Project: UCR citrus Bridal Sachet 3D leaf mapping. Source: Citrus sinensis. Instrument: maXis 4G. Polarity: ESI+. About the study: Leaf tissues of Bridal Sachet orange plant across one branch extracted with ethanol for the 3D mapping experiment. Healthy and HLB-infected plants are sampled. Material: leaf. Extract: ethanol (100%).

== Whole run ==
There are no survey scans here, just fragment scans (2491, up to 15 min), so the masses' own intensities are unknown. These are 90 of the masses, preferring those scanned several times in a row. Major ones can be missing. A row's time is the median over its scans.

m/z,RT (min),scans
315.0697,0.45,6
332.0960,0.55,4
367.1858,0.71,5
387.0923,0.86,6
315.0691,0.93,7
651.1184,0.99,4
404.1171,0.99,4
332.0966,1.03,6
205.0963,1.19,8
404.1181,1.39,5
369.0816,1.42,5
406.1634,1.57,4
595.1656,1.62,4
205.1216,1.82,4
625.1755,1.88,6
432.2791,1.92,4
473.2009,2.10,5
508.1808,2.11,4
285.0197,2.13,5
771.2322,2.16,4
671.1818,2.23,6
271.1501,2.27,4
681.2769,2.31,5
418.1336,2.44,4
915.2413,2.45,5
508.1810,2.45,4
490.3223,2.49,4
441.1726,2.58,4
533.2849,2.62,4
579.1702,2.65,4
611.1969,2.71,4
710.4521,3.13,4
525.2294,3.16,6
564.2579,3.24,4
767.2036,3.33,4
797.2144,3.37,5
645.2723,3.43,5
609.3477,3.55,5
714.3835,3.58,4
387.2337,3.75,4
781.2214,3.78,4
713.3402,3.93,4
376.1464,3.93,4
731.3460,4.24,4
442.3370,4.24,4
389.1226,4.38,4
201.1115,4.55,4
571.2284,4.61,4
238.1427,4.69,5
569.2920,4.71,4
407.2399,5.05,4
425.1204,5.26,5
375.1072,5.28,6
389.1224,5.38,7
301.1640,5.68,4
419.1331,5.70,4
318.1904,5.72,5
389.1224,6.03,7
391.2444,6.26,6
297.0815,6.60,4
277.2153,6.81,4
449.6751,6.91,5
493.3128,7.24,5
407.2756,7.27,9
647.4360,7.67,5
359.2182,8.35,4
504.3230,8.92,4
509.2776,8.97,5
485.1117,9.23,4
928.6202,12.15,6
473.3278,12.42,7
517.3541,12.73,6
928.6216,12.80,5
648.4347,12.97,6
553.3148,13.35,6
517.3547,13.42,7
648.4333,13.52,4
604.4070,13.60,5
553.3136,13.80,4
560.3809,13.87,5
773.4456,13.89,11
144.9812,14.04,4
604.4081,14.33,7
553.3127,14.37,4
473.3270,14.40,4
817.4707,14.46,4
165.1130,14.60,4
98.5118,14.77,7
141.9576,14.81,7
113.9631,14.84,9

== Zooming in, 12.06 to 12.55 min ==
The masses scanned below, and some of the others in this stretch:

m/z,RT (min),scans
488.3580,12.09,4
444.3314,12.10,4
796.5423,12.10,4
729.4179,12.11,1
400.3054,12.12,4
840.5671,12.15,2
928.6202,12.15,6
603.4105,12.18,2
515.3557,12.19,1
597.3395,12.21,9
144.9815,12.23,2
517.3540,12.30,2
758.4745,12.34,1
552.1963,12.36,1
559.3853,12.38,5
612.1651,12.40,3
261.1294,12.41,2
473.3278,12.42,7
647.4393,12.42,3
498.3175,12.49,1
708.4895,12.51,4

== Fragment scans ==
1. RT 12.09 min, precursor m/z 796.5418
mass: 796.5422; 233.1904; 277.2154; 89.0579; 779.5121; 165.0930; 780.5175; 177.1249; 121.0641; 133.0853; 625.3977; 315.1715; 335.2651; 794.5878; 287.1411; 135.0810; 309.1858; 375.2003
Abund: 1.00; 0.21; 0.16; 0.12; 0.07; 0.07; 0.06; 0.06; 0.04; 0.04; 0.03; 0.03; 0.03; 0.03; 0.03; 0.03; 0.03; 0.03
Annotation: [M+NH4]+ of C40H74O14; a weak lead is Triton X-100.13, CC(C)(C)CC(C)(C)c1ccc(OCCOCCOCCOCCOCCOCCOCCOCCOCCOCCOCCOCCOCCO)cc1 or something close to it. A better scan would help confirm this. Confidence 0.51.
Peak formulas, by exact mass:
  796.5422 C40H78NO14+ precursor
  779.5121 C40H75O14+ loss of NH3
  375.2003 C18H31O8+
  315.1715 C23H23O+
  309.1858 C21H25O2+
  287.1411 C21H19O+
  277.2154 C18H29O2+
  233.1904 C16H25O+
  135.0810 C9H11O+
  133.0853 C6H13O3+
  121.0641 C8H9O+
  89.0579 C4H9O2+
Candidates for C40H74O14 [M+NH4]+, with the chance of each:
  Triton X-100.13, CC(C)(C)CC(C)(C)c1ccc(OCCOCCOCCOCCOCCOCCOCCOCCOCCOCCOCCOCCOCCO)cc1 30%
  CCCCCCCCc1ccc(OCCOCCOCCOCCOCCOCCOCCOCCOCCOCCOCCOCCOCCO)cc1 12%
  not listed 58%

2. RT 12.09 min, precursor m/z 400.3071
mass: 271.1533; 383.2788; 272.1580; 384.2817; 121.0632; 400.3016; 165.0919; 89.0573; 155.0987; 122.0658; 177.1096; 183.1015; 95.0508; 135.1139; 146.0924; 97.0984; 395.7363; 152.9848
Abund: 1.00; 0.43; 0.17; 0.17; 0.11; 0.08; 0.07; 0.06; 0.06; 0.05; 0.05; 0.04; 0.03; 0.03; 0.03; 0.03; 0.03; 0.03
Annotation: Tentatively Triton X-45(n=4), CC(C)(C)CC(C)(C)c1ccc(OCCOCCOCCOCCO)cc1 (C22H38O5, [M+NH4]+). Confidence 0.65. Likely class: Benzene and substituted derivatives. A better scan would help confirm this.
Peak formulas, by exact mass:
  400.3016 C22H42NO5+ precursor
  383.2788 C22H39O5+ loss of NH3
  271.1533 C14H23O5+ loss of C8H19N
  183.1015 C10H15O3+
  165.0919 C10H13O2+
  121.0632 C8H9O+
Candidates for C22H38O5 [M+NH4]+, with the chance of each:
  Triton X-45(n=4), CC(C)(C)CC(C)(C)c1ccc(OCCOCCOCCOCCO)cc1 65%
  not listed 35%

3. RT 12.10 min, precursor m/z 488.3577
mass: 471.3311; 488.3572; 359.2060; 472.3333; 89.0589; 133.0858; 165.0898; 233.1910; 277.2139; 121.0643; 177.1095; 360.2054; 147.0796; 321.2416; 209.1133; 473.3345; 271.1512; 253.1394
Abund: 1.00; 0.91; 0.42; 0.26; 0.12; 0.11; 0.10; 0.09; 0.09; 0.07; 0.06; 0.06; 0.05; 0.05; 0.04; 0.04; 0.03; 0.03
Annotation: Likely CC(C)(C)CC(C)(C)c1ccc(OCCOCCOCCOCCOCCOCCO)cc1 (C26H46O7, [M+NH4]+). Confidence 0.76. Likely class: Benzene and substituted derivatives.
Peak formulas, by exact mass:
  488.3572 C26H50NO7+ precursor
  471.3311 C26H47O7+ loss of NH3
  359.2060 C18H31O7+ (piece *c1ccc(OCCOCCOCCOCCOCCOCCO)cc1)
  233.1910 C16H25O+ (piece *CCOc1ccc(C(C)(C)CC(C)(C)C)cc1)
  165.0898 C10H13O2+
  147.0796 C10H11O+
  121.0643 C8H9O+
Candidates for C26H46O7 [M+NH4]+, with the chance of each:
  CC(C)(C)CC(C)(C)c1ccc(OCCOCCOCCOCCOCCOCCO)cc1 76%
  not listed 24%

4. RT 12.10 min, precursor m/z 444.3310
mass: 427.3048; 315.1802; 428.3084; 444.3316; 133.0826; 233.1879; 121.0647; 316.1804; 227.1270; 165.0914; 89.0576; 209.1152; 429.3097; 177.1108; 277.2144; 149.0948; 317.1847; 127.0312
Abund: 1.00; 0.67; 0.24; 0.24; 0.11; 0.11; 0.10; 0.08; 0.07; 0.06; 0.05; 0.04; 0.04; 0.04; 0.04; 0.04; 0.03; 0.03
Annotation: Likely CC(C)(C)CC(C)(C)c1ccc(OCCOCCOCCOCCOCCO)cc1 (C24H42O6, [M+NH4]+). Confidence 0.74. Likely class: Benzene and substituted derivatives.
Peak formulas, by exact mass:
  444.3316 C24H46NO6+ precursor
  427.3048 C24H43O6+ loss of NH3
  315.1802 C16H27O6+ (piece *c1ccc(OCCOCCOCCOCCOCCO)cc1)
  233.1879 C16H25O+ (piece *CCOc1ccc(C(C)(C)CC(C)(C)C)cc1)
  227.1270 C12H19O4+
  209.1152 C12H17O3+
  165.0914 C10H13O2+
  121.0647 C8H9O+
Candidates for C24H42O6 [M+NH4]+, with the chance of each:
  CC(C)(C)CC(C)(C)c1ccc(OCCOCCOCCOCCOCCO)cc1 74%
  CCCCCC(C)(C)c1ccc(OCCOCCOCCOCCOCCO)cc1 5%
  not listed 21%

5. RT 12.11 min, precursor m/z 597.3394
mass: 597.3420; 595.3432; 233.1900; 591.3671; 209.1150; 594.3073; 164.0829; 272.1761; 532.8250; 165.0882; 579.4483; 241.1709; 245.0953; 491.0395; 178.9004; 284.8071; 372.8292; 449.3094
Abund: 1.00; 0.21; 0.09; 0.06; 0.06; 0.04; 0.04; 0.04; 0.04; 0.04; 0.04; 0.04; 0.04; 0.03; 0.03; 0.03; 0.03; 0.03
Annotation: Ion formula C30H54KO9+; adduct and structure open. This ion alone may not settle the call.

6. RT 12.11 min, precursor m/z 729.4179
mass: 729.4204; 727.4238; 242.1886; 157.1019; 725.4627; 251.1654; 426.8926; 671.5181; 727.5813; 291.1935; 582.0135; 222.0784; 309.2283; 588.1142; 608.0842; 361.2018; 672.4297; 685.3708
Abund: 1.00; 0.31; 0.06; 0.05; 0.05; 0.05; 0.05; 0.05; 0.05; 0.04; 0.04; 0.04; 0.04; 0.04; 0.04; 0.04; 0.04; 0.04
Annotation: Ion formula C36H66KO12+; adduct and structure open. This ion alone may not settle the call.

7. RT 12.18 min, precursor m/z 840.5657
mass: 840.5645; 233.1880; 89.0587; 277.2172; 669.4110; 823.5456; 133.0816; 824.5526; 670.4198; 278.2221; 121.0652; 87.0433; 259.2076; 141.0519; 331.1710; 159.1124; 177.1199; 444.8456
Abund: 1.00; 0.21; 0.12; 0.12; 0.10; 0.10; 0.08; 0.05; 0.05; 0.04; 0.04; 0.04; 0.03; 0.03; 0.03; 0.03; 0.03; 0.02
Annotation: Ion formula probably C42H82NO15+. Confidence 0.58.
Peak formulas, by exact mass:
  840.5645 C42H82NO15+ precursor
  823.5456 C42H79O15+ loss of NH3
  277.2172 C18H29O2+
  233.1880 C16H25O+
  121.0652 C8H9O+
  89.0587 C4H9O2+
  87.0433 C4H7O2+
Candidates for C42H78O15 [M+NH4]+, with the chance of each:
  CCCCCCCCc1ccc(OCCOCCOCCOCCOCCOCCOCCOCCOCCOCCOCCOCCOCCOCCO)cc1 5%
  Triton X-100.14, CC(C)(C)CC(C)(C)c1ccc(OCCOCCOCCOCCOCCOCCOCCOCCOCCOCCOCCOCCOCCOCCO)cc1 5%
  not listed 90%

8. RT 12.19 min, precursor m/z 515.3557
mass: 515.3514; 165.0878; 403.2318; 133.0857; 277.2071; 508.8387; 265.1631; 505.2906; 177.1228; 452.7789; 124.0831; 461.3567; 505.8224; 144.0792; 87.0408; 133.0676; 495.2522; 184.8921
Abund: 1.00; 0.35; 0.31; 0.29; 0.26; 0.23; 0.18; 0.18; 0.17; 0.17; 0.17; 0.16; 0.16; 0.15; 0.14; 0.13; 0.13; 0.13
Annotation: Ion formula probably C28H51O8+. A better scan would help confirm this. Some main peaks are unassigned, so the spectrum may be mixed.

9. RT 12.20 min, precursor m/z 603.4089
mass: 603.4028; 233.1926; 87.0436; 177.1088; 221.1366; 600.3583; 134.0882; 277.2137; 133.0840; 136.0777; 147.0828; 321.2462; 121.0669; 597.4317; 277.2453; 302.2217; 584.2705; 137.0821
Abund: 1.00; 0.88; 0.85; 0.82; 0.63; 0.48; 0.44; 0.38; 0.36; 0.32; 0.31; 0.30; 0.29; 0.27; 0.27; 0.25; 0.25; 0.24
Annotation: Ion formula probably C32H59O10+. A better scan would help confirm this. Some main peaks are unassigned, so the spectrum may be mixed.

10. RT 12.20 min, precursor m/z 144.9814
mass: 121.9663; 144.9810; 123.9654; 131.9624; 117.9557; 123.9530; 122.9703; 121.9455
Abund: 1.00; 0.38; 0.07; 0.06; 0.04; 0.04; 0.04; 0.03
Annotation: Reads as inorganic or metal-containing ion. Confidence 0.80.

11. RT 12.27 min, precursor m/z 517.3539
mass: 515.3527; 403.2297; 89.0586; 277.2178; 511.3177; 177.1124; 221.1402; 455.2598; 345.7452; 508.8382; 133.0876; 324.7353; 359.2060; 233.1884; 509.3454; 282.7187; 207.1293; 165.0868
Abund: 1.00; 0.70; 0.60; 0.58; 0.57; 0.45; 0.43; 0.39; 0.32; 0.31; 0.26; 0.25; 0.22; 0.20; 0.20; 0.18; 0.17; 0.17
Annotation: Ion formula probably C28H51O8+. What was isolated is the M+2 isotope of that ion.

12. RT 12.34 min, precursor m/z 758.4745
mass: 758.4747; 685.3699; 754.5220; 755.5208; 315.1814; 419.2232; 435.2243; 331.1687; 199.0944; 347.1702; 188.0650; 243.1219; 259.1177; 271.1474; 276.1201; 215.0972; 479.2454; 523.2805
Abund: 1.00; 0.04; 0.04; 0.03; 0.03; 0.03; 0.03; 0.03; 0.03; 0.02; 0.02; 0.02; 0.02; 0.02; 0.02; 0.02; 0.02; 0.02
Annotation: Ion formula C32H72NO18+; adduct and structure open. This ion alone may not settle the call.

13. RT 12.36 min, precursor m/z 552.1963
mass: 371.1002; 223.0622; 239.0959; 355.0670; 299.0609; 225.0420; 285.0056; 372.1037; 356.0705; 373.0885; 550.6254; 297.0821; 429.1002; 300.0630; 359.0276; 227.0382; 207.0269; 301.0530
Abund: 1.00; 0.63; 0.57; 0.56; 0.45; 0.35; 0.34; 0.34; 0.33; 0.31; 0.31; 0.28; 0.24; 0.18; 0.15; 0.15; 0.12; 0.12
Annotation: Reads as siloxane background ion. A better scan would help confirm this. Confidence 0.93.

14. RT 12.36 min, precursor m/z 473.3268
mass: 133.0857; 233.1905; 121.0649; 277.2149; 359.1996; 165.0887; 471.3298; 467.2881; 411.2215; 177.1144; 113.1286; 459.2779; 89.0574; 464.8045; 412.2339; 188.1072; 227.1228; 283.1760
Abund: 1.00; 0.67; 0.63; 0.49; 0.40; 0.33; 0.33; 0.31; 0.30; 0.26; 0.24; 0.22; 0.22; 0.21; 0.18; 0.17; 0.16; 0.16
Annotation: Ion formula probably C26H47O7+. What was isolated is the M+2 isotope of that ion.

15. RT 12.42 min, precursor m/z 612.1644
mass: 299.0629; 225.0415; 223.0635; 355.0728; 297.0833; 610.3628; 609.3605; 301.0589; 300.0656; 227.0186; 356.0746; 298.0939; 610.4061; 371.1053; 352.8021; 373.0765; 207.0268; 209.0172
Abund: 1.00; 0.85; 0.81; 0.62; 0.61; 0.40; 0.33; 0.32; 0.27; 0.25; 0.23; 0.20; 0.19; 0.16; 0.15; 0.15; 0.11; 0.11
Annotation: Reads as siloxane background ion. Confidence 0.95.

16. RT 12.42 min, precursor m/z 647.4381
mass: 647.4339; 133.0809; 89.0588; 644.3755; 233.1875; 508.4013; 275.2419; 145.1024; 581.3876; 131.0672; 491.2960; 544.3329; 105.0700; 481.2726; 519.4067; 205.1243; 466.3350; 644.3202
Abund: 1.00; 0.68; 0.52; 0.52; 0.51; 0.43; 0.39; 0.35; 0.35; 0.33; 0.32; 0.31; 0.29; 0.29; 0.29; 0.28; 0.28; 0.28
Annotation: Ion formula probably C34H63O11+. A better scan would help confirm this.

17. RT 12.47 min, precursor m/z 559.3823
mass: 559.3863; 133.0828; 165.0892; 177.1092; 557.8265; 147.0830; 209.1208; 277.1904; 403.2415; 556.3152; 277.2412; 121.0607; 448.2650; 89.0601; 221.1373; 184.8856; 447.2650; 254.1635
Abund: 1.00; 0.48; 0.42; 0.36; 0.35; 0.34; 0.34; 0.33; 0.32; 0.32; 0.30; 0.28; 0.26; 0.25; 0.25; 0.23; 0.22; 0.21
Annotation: Ion formula probably C30H55O9+. A better scan would help confirm this. Some main peaks are unassigned, so the spectrum may be mixed.

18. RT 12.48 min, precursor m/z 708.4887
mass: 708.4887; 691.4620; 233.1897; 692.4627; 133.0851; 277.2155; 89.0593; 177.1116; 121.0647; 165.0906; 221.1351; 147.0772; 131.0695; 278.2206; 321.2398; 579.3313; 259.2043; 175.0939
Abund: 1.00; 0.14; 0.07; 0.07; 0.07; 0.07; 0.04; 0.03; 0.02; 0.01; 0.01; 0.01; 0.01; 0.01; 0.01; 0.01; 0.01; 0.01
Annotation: Tentatively Octoxynol-11, CC(C)(C)CC(C)(C)c1ccc(OCCOCCOCCOCCOCCOCCOCCOCCOCCOCCOCCO)cc1 (C36H66O12, [M+NH4]+). Confidence 0.52.
Peak formulas, by exact mass:
  708.4887 C36H70NO12+ precursor
  691.4620 C36H67O12+ loss of NH3
  579.3313 C28H51O12+ loss of C8H19N
  321.2398 C20H33O3+
  277.2155 C18H29O2+
  259.2043 C18H27O+
  233.1897 C16H25O+
  177.1116 C8H17O4+
  165.0906 C10H13O2+
  133.0851 C6H13O3+
  131.0695 C6H11O3+
  121.0647 C8H9O+
  89.0593 C4H9O2+
Candidates for C36H66O12 [M+NH4]+, with the chance of each:
  Octoxynol-11, CC(C)(C)CC(C)(C)c1ccc(OCCOCCOCCOCCOCCOCCOCCOCCOCCOCCOCCO)cc1 52%
  CCCCCCCCc1ccc(OCCOCCOCCOCCOCCOCCOCCOCCOCCOCCOCCO)cc1 11%
  not listed 37%

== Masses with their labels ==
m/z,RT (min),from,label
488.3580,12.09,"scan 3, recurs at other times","likely CC(C)(C)CC(C)(C)c1ccc(OCCOCCOCCOCCOCCOCCO)cc1, C26H46O7 [M+NH4]+, usually a lab contaminant (perhaps background, or a peak's tail)"
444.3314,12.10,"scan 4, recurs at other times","likely CC(C)(C)CC(C)(C)c1ccc(OCCOCCOCCOCCOCCO)cc1, C24H42O6 [M+NH4]+, usually a lab contaminant (perhaps background, or a peak's tail)"
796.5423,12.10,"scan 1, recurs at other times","tentatively Triton X-100.13 or an isomer, C40H74O14 [M+NH4]+, usually a lab contaminant (perhaps background, or a peak's tail)"
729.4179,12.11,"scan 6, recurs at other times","probably C36H66KO12+ (perhaps background, or a peak's tail)"
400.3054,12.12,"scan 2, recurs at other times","tentatively Triton X-45(n=4), C22H38O5 [M+NH4]+, usually a lab contaminant (perhaps background, or a peak's tail)"
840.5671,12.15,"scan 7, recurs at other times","tentatively C42H82NO15+ (perhaps background, or a peak's tail)"
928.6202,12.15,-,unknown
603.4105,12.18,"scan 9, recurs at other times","tentatively C32H59O10+ (the spectrum may be mixed) (perhaps background, or a peak's tail)"
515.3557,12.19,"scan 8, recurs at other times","tentatively C28H51O8+ (the spectrum may be mixed) (perhaps background, or a peak's tail)"
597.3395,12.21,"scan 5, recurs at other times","probably C30H54KO9+ (perhaps background, or a peak's tail)"
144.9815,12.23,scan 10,probably an inorganic or metal-containing ion
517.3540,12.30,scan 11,perhaps an isotope peak of C28H51O8+
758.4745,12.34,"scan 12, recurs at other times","probably C32H72NO18+ (perhaps background, or a peak's tail)"
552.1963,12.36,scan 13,probably a siloxane background ion
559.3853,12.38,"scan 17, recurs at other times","tentatively C30H55O9+ (the spectrum may be mixed) (perhaps background, or a peak's tail)"
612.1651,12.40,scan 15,probably a siloxane background ion
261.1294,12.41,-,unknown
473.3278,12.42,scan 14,perhaps an isotope peak of C26H47O7+
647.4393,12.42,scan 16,tentatively C34H63O11+
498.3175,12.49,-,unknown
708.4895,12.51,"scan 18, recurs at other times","tentatively Octoxynol-11, C36H66O12 [M+NH4]+, usually a lab contaminant (perhaps background, or a peak's tail)"